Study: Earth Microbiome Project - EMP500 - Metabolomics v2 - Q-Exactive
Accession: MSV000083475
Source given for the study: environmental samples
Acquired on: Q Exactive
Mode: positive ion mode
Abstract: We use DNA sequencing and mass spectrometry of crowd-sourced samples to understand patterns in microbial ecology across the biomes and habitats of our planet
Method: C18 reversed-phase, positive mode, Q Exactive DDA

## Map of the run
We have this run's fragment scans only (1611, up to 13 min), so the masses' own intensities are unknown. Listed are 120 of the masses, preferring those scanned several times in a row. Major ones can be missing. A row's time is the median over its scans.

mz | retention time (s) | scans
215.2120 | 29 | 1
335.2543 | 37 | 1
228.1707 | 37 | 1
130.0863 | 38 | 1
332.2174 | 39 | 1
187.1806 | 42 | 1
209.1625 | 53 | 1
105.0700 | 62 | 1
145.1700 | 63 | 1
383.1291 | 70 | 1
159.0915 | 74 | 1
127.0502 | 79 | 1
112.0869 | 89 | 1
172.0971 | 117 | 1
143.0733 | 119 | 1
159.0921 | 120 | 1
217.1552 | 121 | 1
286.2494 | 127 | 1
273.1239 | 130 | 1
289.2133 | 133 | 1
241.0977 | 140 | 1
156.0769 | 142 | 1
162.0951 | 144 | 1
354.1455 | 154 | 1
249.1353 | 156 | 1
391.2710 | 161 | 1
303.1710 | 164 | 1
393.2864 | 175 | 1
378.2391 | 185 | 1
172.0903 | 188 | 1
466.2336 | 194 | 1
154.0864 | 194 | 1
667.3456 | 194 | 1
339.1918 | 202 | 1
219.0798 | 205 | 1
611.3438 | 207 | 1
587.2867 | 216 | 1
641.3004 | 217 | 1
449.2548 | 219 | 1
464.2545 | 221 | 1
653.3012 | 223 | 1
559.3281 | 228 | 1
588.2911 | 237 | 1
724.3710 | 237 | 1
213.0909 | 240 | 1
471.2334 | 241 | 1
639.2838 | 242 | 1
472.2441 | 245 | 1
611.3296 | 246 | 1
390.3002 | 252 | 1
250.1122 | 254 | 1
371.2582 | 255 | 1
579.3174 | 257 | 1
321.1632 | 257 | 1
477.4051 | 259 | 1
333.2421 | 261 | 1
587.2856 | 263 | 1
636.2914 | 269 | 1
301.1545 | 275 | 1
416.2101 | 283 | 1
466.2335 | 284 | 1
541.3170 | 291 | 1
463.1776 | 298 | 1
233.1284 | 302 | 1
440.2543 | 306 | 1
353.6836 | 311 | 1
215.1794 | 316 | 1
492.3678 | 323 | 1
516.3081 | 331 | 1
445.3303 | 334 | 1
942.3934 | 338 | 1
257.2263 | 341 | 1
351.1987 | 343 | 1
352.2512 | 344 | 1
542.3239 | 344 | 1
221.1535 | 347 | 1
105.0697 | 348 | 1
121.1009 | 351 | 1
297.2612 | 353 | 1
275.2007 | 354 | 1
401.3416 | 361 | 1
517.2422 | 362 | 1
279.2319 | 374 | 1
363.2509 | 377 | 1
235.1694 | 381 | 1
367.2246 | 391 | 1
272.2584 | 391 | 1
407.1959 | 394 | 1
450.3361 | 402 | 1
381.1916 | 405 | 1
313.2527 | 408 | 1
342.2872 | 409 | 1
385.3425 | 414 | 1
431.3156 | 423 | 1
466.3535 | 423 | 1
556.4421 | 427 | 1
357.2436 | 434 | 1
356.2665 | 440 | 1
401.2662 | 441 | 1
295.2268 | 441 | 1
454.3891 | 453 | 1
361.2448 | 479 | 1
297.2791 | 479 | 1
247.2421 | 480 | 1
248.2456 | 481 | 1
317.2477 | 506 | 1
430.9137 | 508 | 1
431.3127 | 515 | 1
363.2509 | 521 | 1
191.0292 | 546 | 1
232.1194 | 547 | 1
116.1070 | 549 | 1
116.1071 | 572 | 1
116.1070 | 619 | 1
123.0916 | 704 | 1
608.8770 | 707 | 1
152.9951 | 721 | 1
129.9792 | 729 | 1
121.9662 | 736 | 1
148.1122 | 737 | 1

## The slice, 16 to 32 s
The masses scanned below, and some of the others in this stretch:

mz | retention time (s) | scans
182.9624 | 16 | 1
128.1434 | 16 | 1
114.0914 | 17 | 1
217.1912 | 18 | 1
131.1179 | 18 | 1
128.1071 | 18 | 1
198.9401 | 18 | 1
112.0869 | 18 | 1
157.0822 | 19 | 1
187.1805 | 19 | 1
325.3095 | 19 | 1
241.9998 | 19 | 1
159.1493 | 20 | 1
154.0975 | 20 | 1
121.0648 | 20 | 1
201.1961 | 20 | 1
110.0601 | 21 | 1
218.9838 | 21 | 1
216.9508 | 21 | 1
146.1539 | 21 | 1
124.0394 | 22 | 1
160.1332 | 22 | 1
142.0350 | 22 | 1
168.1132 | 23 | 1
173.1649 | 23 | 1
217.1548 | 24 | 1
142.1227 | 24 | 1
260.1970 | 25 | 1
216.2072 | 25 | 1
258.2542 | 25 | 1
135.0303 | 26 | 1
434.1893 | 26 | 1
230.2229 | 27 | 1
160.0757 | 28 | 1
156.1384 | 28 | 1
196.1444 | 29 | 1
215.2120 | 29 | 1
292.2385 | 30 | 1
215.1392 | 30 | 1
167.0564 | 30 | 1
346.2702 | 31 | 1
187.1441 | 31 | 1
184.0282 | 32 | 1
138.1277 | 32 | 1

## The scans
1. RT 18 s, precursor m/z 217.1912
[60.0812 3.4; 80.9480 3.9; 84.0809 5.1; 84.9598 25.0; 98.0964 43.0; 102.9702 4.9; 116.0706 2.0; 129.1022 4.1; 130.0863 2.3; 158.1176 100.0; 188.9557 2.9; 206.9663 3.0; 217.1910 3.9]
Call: The ion is C11H25N2O2+. Confidence 0.98.
Assigned peaks: 217.1910 C11H25N2O2+ (precursor); 158.1176 C8H16NO2+ loss of C3H9N; 129.1022 C6H13N2O+ loss of C5H12O; 98.0964 C6H12N+; 84.0809 C5H10N+

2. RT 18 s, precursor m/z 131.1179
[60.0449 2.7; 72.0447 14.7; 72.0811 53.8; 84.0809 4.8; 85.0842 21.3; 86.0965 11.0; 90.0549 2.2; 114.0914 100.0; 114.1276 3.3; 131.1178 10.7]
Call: [M+H]+, C6H14N2O, CC(=O)NCCCCN, N-acetylputrescine [level 2] No standard was run, so an isomer is possible. Compound class: Organic acids and derivatives / Carboximidic acids and derivatives.
Assigned peaks: 131.1178 C6H15N2O+ (precursor); 114.0914 C6H12NO+ loss of NH3; 86.0965 C5H12N+ loss of CH3NO; 84.0809 C5H10N+ loss of CH5NO; 72.0811 C4H10N+ loss of C2H5NO; 72.0447 C3H6NO+ loss of C3H9N; 60.0449 C2H6NO+ loss of C4H9N

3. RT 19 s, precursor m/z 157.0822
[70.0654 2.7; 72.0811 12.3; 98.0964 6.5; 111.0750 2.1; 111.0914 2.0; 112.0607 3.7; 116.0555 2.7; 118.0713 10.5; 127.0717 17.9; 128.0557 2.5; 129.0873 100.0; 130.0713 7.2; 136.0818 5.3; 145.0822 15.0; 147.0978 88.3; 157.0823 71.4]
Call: Neutral losses: CO to 129.0873, CH2O to 127.0717.

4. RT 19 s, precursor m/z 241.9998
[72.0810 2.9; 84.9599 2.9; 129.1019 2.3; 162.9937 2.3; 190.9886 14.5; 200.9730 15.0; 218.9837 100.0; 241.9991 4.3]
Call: Likely inorganic or metal-containing ion. Confidence 0.80.

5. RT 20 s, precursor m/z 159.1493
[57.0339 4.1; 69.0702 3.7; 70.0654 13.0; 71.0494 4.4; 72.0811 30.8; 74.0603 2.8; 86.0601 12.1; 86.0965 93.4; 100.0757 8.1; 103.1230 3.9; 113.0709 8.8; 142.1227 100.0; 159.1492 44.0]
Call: Ion C8H19N2O+, likely [M+H]+ of C8H18N2O; structure open. Confidence 0.96. Likely class: Carboximidic acids and derivatives.
Possible structures for C8H18N2O [M+H]+ (probability): CCC=C(O)NCCCCN (in silico) (0.12); something else (0.88)
Assigned peaks: 159.1492 C8H19N2O+ (precursor); 142.1227 C8H16NO+ loss of NH3; 100.0757 C5H10NO+ loss of C3H9N; 86.0965 C5H12N+ loss of C3H7NO; 86.0601 C4H8NO+ loss of C4H11N; 72.0811 C4H10N+ loss of C4H9NO; 71.0494 C4H7O+ loss of C4H12N2; 70.0654 C4H8N+ loss of C4H11NO; 57.0339 C3H5O+

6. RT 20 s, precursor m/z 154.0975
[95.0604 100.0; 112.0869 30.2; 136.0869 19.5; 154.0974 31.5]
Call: Likely N-Acetylhistamine, CC(=O)NCCc1c[nH]cn1 (C7H11N3O, [M+H]+). Confidence 0.88.
Possible structures for C7H11N3O [M+H]+ (probability): N-Acetylhistamine, CC(=O)NCCc1c[nH]cn1 (0.88); something else (0.12)
Assigned peaks: 154.0974 C7H12N3O+ (precursor); 136.0869 C7H10N3+ loss of H2O; 112.0869 C5H10N3+ loss of C2H2O; 95.0604 C5H7N2+ loss of C2H5NO

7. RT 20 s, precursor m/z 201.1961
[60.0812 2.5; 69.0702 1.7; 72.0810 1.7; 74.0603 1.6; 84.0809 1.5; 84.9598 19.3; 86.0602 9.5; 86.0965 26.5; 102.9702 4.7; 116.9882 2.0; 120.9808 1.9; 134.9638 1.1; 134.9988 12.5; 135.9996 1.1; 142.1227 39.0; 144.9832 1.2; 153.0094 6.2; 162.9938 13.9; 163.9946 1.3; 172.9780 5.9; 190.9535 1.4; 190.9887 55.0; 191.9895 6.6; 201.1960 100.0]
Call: Neutral losses: C3H9N to 142.1227. Low-mass fragments fit 142.1227 C8H16NO+, 86.0965 C5H12N+, 86.0602 C4H8NO+.

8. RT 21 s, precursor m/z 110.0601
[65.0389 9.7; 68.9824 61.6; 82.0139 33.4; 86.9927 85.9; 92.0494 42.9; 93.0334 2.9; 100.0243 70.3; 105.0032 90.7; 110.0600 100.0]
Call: The ion is C6H8NO+. A better scan would help confirm this. Some main peaks are unassigned, so the spectrum may be mixed.

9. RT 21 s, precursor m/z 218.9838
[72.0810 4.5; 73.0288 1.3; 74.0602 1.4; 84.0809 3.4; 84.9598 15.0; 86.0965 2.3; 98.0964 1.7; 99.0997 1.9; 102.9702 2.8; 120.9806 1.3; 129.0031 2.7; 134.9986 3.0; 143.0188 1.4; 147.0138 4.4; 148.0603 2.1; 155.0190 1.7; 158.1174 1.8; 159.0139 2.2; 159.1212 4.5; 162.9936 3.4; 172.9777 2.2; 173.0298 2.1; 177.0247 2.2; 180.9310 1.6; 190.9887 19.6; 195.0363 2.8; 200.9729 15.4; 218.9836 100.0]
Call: Reads as calcium adduct ion (CaC8H5NO4+). Confidence 0.67.

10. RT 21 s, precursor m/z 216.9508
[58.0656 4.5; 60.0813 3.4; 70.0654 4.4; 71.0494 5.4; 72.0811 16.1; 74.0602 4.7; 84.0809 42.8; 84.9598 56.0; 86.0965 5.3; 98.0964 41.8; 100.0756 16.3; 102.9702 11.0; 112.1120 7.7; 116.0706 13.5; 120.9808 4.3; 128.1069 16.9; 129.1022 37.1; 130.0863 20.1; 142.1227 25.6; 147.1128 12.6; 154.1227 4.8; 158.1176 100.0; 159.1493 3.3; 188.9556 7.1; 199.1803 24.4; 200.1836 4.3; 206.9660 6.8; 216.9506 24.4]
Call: Likely inorganic or metal-containing ion. A better scan would help confirm this. Confidence 0.78.

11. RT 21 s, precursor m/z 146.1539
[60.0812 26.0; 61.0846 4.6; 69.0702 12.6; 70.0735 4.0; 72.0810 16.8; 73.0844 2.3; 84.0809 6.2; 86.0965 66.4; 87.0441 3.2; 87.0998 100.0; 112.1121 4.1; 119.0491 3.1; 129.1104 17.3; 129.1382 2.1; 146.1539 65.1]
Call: The ion is C8H20NO+. Confidence 0.99.
Assigned peaks: 146.1539 C8H20NO+ (precursor); 112.1121 C7H14N+; 86.0965 C5H12N+ loss of C3H8O; 84.0809 C5H10N+; 72.0810 C4H10N+ loss of C4H10O; 69.0702 C5H9+; 60.0812 C3H10N+ loss of C5H10O

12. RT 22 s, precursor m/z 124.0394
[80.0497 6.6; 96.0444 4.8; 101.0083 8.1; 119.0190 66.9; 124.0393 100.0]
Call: The ion is C6H6NO2+.

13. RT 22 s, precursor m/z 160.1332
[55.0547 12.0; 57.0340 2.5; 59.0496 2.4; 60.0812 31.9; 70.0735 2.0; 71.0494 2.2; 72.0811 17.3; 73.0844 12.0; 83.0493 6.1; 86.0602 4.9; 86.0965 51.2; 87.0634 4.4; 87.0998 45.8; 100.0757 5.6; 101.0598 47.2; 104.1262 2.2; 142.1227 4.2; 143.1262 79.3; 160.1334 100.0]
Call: The ion is C8H18NO2+. Confidence 1.00.
Assigned peaks: 160.1334 C8H18NO2+ (precursor); 142.1227 C8H16NO+ loss of H2O; 101.0598 C5H9O2+ loss of C3H9N; 100.0757 C5H10NO+ loss of C3H8O; 86.0965 C5H12N+ loss of C3H6O2; 86.0602 C4H8NO+ loss of C4H10O; 83.0493 C5H7O+; 72.0811 C4H10N+ loss of C4H8O2; 60.0812 C3H10N+; 55.0547 C4H7+

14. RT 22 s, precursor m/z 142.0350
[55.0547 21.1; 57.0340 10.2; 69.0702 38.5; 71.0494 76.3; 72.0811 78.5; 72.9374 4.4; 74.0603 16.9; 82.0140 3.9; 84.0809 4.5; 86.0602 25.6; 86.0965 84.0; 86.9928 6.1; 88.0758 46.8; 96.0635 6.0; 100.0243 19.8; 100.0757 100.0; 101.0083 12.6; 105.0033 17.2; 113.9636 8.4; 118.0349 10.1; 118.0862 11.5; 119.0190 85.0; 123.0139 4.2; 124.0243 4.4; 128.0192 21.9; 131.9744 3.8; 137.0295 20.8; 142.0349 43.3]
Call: Neutral losses: C2H2O to 100.0243.

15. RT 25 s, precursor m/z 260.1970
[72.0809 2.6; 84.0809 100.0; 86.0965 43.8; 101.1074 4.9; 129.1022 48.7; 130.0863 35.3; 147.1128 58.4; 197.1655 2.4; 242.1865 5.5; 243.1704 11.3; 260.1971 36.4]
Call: [M+H]+ of C12H25N3O3; a weak lead is H-Lys-Leu-OH, CC(C)CC(NC(=O)C(N)CCCCN)C(=O)O or something close to it. Confidence 0.57. Likely class: Carboxylic acids and derivatives.
Assigned peaks: 260.1971 C12H26N3O3+ (precursor); 243.1704 C12H23N2O3+ loss of NH3; 242.1865 C12H24N3O2+ loss of H2O; 147.1128 C6H15N2O2+; 130.0863 C6H12NO2+; 129.1022 C6H13N2O+; 101.1074 C5H13N2+; 86.0965 C5H12N+; 84.0809 C5H10N+

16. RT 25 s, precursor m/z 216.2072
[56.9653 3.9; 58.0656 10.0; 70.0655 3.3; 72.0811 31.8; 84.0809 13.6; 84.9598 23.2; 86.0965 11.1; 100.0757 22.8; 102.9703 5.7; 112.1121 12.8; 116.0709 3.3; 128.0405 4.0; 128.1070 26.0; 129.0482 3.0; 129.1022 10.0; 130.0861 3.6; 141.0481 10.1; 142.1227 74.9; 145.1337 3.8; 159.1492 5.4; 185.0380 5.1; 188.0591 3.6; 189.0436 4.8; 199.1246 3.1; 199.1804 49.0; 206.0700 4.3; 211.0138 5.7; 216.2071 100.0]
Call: Ion C11H26N3O+, likely [M+H]+ of C11H25N3O; structure open. Confidence 0.95. Likely class: Carboximidic acids and derivatives.
Possible structures for C11H25N3O [M+H]+ (probability): CC(C)C(=O)NCCCCNCCCN (in silico) (0.08); CCCC(=O)NCCCCNCCCN (in silico) (0.04); something else (0.88)
Assigned peaks: 216.2071 C11H26N3O+ (precursor); 199.1804 C11H23N2O+ loss of NH3; 159.1492 C8H19N2O+ loss of C3H7N; 145.1337 C7H17N2O+ loss of C4H9N; 142.1227 C8H16NO+ loss of C3H10N2; 129.1022 C6H13N2O+ loss of C5H13N; 128.1070 C7H14NO+ loss of C4H12N2; 112.1121 C7H14N+; 100.0757 C5H10NO+; 86.0965 C5H12N+; 84.0809 C5H10N+; 72.0811 C4H10N+; 70.0655 C4H8N+; 58.0656 C3H8N+

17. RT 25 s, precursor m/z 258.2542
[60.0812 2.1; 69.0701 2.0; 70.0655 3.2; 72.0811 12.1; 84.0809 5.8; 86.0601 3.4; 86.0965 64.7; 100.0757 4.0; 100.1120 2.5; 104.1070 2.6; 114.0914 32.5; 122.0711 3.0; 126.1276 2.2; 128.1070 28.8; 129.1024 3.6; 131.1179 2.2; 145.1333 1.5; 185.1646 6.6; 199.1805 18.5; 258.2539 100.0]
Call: Neutral losses: C3H9N to 199.1805. Tentative formulas, best first: C14H32N3O+ 0.55. The first would be C14H31N3O as [M+H]+. If C14H32N3O+: fragments: 199.1805 C11H23N2O+, 185.1646 C10H21N2O+, 129.1024 C6H13N2O+, 128.1070 C7H14NO+, 114.0914 C6H12NO+, 100.0757 C5H10NO+, 86.0965 C5H12N+, 86.0601 C4H8NO+, 84.0809 C5H10N+, 72.0811 C4H10N+, 70.0655 C4H8N+.

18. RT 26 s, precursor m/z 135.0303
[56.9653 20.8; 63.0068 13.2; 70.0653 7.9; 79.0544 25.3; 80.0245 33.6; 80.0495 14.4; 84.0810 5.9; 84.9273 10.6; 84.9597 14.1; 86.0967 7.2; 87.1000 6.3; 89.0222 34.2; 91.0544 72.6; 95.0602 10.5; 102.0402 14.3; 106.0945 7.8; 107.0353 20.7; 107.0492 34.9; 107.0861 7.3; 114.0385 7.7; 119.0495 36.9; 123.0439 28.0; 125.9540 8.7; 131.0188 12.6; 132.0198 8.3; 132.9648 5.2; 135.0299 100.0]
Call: Tentative composition C5H3N4O+. This ion alone may not settle the call.

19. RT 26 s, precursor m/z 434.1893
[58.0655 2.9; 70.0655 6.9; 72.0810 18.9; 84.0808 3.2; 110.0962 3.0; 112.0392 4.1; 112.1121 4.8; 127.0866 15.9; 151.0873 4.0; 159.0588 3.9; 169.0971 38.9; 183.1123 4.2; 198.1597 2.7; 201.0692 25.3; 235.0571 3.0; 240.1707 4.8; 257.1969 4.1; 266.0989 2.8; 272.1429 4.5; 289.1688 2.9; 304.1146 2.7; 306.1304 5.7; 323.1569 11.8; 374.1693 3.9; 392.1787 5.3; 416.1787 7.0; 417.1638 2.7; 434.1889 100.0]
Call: Ion C17H32N5O4S2+, likely [M+H]+ of C17H31N5O4S2; structure open. Confidence 0.87. Likely class: Carboxylic acids and derivatives.
Assigned peaks: 434.1889 C17H32N5O4S2+ (precursor); 417.1638 C17H29N4O4S2+ loss of NH3; 416.1787 C17H30N5O3S2+ loss of H2O; 392.1787 C15H30N5O3S2+ loss of C2H2O; 323.1569 C12H27N4O2S2+; 306.1304 C12H24N3O2S2+; 304.1146 C12H22N3O2S2+; 289.1688 C12H25N4O2S+; 272.1429 C12H22N3O2S+; 266.0989 C9H20N3O2S2+; 257.1969 C12H25N4O2+; 240.1707 C12H22N3O2+; 198.1597 C10H20N3O+; 183.1123 C9H15N2O2+; 169.0971 C8H13N2O2+; 159.0588 C6H11N2OS+; 151.0873 C8H11N2O+; 127.0866 C6H11N2O+; 112.1121 C7H14N+; 112.0392 C5H6NO2+; 110.0962 C7H12N+; 84.0808 C5H10N+; 72.0810 C4H10N+; 70.0655 C4H8N+; 58.0655 C3H8N+

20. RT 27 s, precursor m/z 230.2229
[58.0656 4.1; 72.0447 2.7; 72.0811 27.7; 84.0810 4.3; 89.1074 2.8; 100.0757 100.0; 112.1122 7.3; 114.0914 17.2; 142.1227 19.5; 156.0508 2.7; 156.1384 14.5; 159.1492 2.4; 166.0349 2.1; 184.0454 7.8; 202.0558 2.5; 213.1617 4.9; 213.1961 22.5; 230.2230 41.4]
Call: Ion C12H28N3O+, likely [M+H]+ of C12H27N3O; structure open. Confidence 0.95. Likely class: Carboximidic acids and derivatives.
Possible structures for C12H27N3O [M+H]+ (probability): CCCCC(=O)NCCCNCCCCN (in silico) (0.11); CC(C)CC(=O)NCCCNCCCCN (in silico) (0.05); something else (0.84)
Assigned peaks: 230.2230 C12H28N3O+ (precursor); 213.1961 C12H25N2O+ loss of NH3; 156.1384 C9H18NO+ loss of C3H10N2; 142.1227 C8H16NO+ loss of C4H12N2; 114.0914 C6H12NO+; 112.1122 C7H14N+; 100.0757 C5H10NO+; 84.0810 C5H10N+; 72.0811 C4H10N+; 58.0656 C3H8N+

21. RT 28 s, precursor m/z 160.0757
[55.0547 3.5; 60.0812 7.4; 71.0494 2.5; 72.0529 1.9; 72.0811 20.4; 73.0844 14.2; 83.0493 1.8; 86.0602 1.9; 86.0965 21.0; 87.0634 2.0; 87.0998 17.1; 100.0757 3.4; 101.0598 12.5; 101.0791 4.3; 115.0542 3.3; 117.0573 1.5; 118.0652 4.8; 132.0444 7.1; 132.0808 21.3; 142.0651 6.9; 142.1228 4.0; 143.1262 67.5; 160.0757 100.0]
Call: Tentative composition C10H10NO+.

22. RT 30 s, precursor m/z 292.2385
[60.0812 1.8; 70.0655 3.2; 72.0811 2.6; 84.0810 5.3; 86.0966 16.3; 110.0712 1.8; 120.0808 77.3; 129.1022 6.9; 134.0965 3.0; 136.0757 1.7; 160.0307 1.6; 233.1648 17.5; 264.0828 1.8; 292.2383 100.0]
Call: Ion C17H30N3O+, likely [M]+ of C17H30N3O; structure open. Confidence 0.77. Likely class: Carboxylic acids and derivatives.
Possible structures for C17H30N3O [M]+ (probability): C[N+](C)(C)CCCCCNC(=O)C(N)Cc1ccccc1 (in silico) (0.14); something else (0.86)
Assigned peaks: 292.2383 C17H30N3O+ (precursor); 233.1648 C14H21N2O+ loss of C3H9N; 129.1022 C6H13N2O+; 120.0808 C8H10N+; 86.0966 C5H12N+; 84.0810 C5H10N+; 70.0655 C4H8N+

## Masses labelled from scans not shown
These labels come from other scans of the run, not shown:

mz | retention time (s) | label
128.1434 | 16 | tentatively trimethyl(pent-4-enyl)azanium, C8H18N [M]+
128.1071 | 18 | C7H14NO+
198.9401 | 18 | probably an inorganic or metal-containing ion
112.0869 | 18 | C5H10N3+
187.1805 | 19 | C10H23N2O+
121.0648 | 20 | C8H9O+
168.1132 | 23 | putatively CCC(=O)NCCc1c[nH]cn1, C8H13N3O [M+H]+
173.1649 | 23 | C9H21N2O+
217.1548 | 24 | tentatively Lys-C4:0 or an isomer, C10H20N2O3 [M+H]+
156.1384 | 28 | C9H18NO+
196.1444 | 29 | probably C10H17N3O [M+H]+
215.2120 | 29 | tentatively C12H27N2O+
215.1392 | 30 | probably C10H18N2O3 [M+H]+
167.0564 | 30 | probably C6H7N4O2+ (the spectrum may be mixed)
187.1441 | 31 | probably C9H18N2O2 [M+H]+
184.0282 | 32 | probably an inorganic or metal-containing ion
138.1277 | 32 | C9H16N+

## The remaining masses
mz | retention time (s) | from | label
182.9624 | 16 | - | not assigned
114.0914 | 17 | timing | probably [M+H-NH3]+ of the molecule that gives 131.1179 (putatively N-acetylputrescine)
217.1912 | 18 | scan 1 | C11H25N2O2+
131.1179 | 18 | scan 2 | putatively N-acetylputrescine, C6H14N2O [M+H]+
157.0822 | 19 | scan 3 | not assigned
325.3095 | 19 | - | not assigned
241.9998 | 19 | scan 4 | probably an inorganic or metal-containing ion
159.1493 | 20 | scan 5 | probably C8H18N2O [M+H]+
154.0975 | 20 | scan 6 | likely N-Acetylhistamine, C7H11N3O [M+H]+
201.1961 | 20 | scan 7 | not assigned
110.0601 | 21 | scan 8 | probably C6H8NO+ (the spectrum may be mixed)
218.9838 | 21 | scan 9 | probably a calcium adduct ion
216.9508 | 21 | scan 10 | probably an inorganic or metal-containing ion
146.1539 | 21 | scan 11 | C8H20NO+
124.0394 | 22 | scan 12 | probably C6H6NO2+
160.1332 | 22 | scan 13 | C8H18NO2+
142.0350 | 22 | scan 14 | not assigned
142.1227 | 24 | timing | probably [M+H-NH3]+ of the molecule that gives 159.1493 (C8H18N2O)
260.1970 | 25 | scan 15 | tentatively H-Lys-Leu-OH or an isomer, C12H25N3O3 [M+H]+
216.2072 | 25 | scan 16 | probably C11H25N3O [M+H]+
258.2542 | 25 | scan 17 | not assigned
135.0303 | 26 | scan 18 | tentatively C5H3N4O+
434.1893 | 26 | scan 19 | probably C17H31N5O4S2 [M+H]+
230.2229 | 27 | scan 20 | probably C12H27N3O [M+H]+
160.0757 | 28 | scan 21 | tentatively C10H10NO+
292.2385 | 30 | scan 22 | probably C17H30N3O [M]+
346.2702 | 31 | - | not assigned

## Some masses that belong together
- At 18 s, 2 masses probably come from one molecule, putatively N-acetylputrescine (C6H14N2O): 131.1179 [M+H]+ and 114.0914 [M+H-NH3]+.
- At 20 s, 2 masses probably come from one molecule, C8H18N2O: 159.1493 [M+H]+ and 142.1227 [M+H-NH3]+.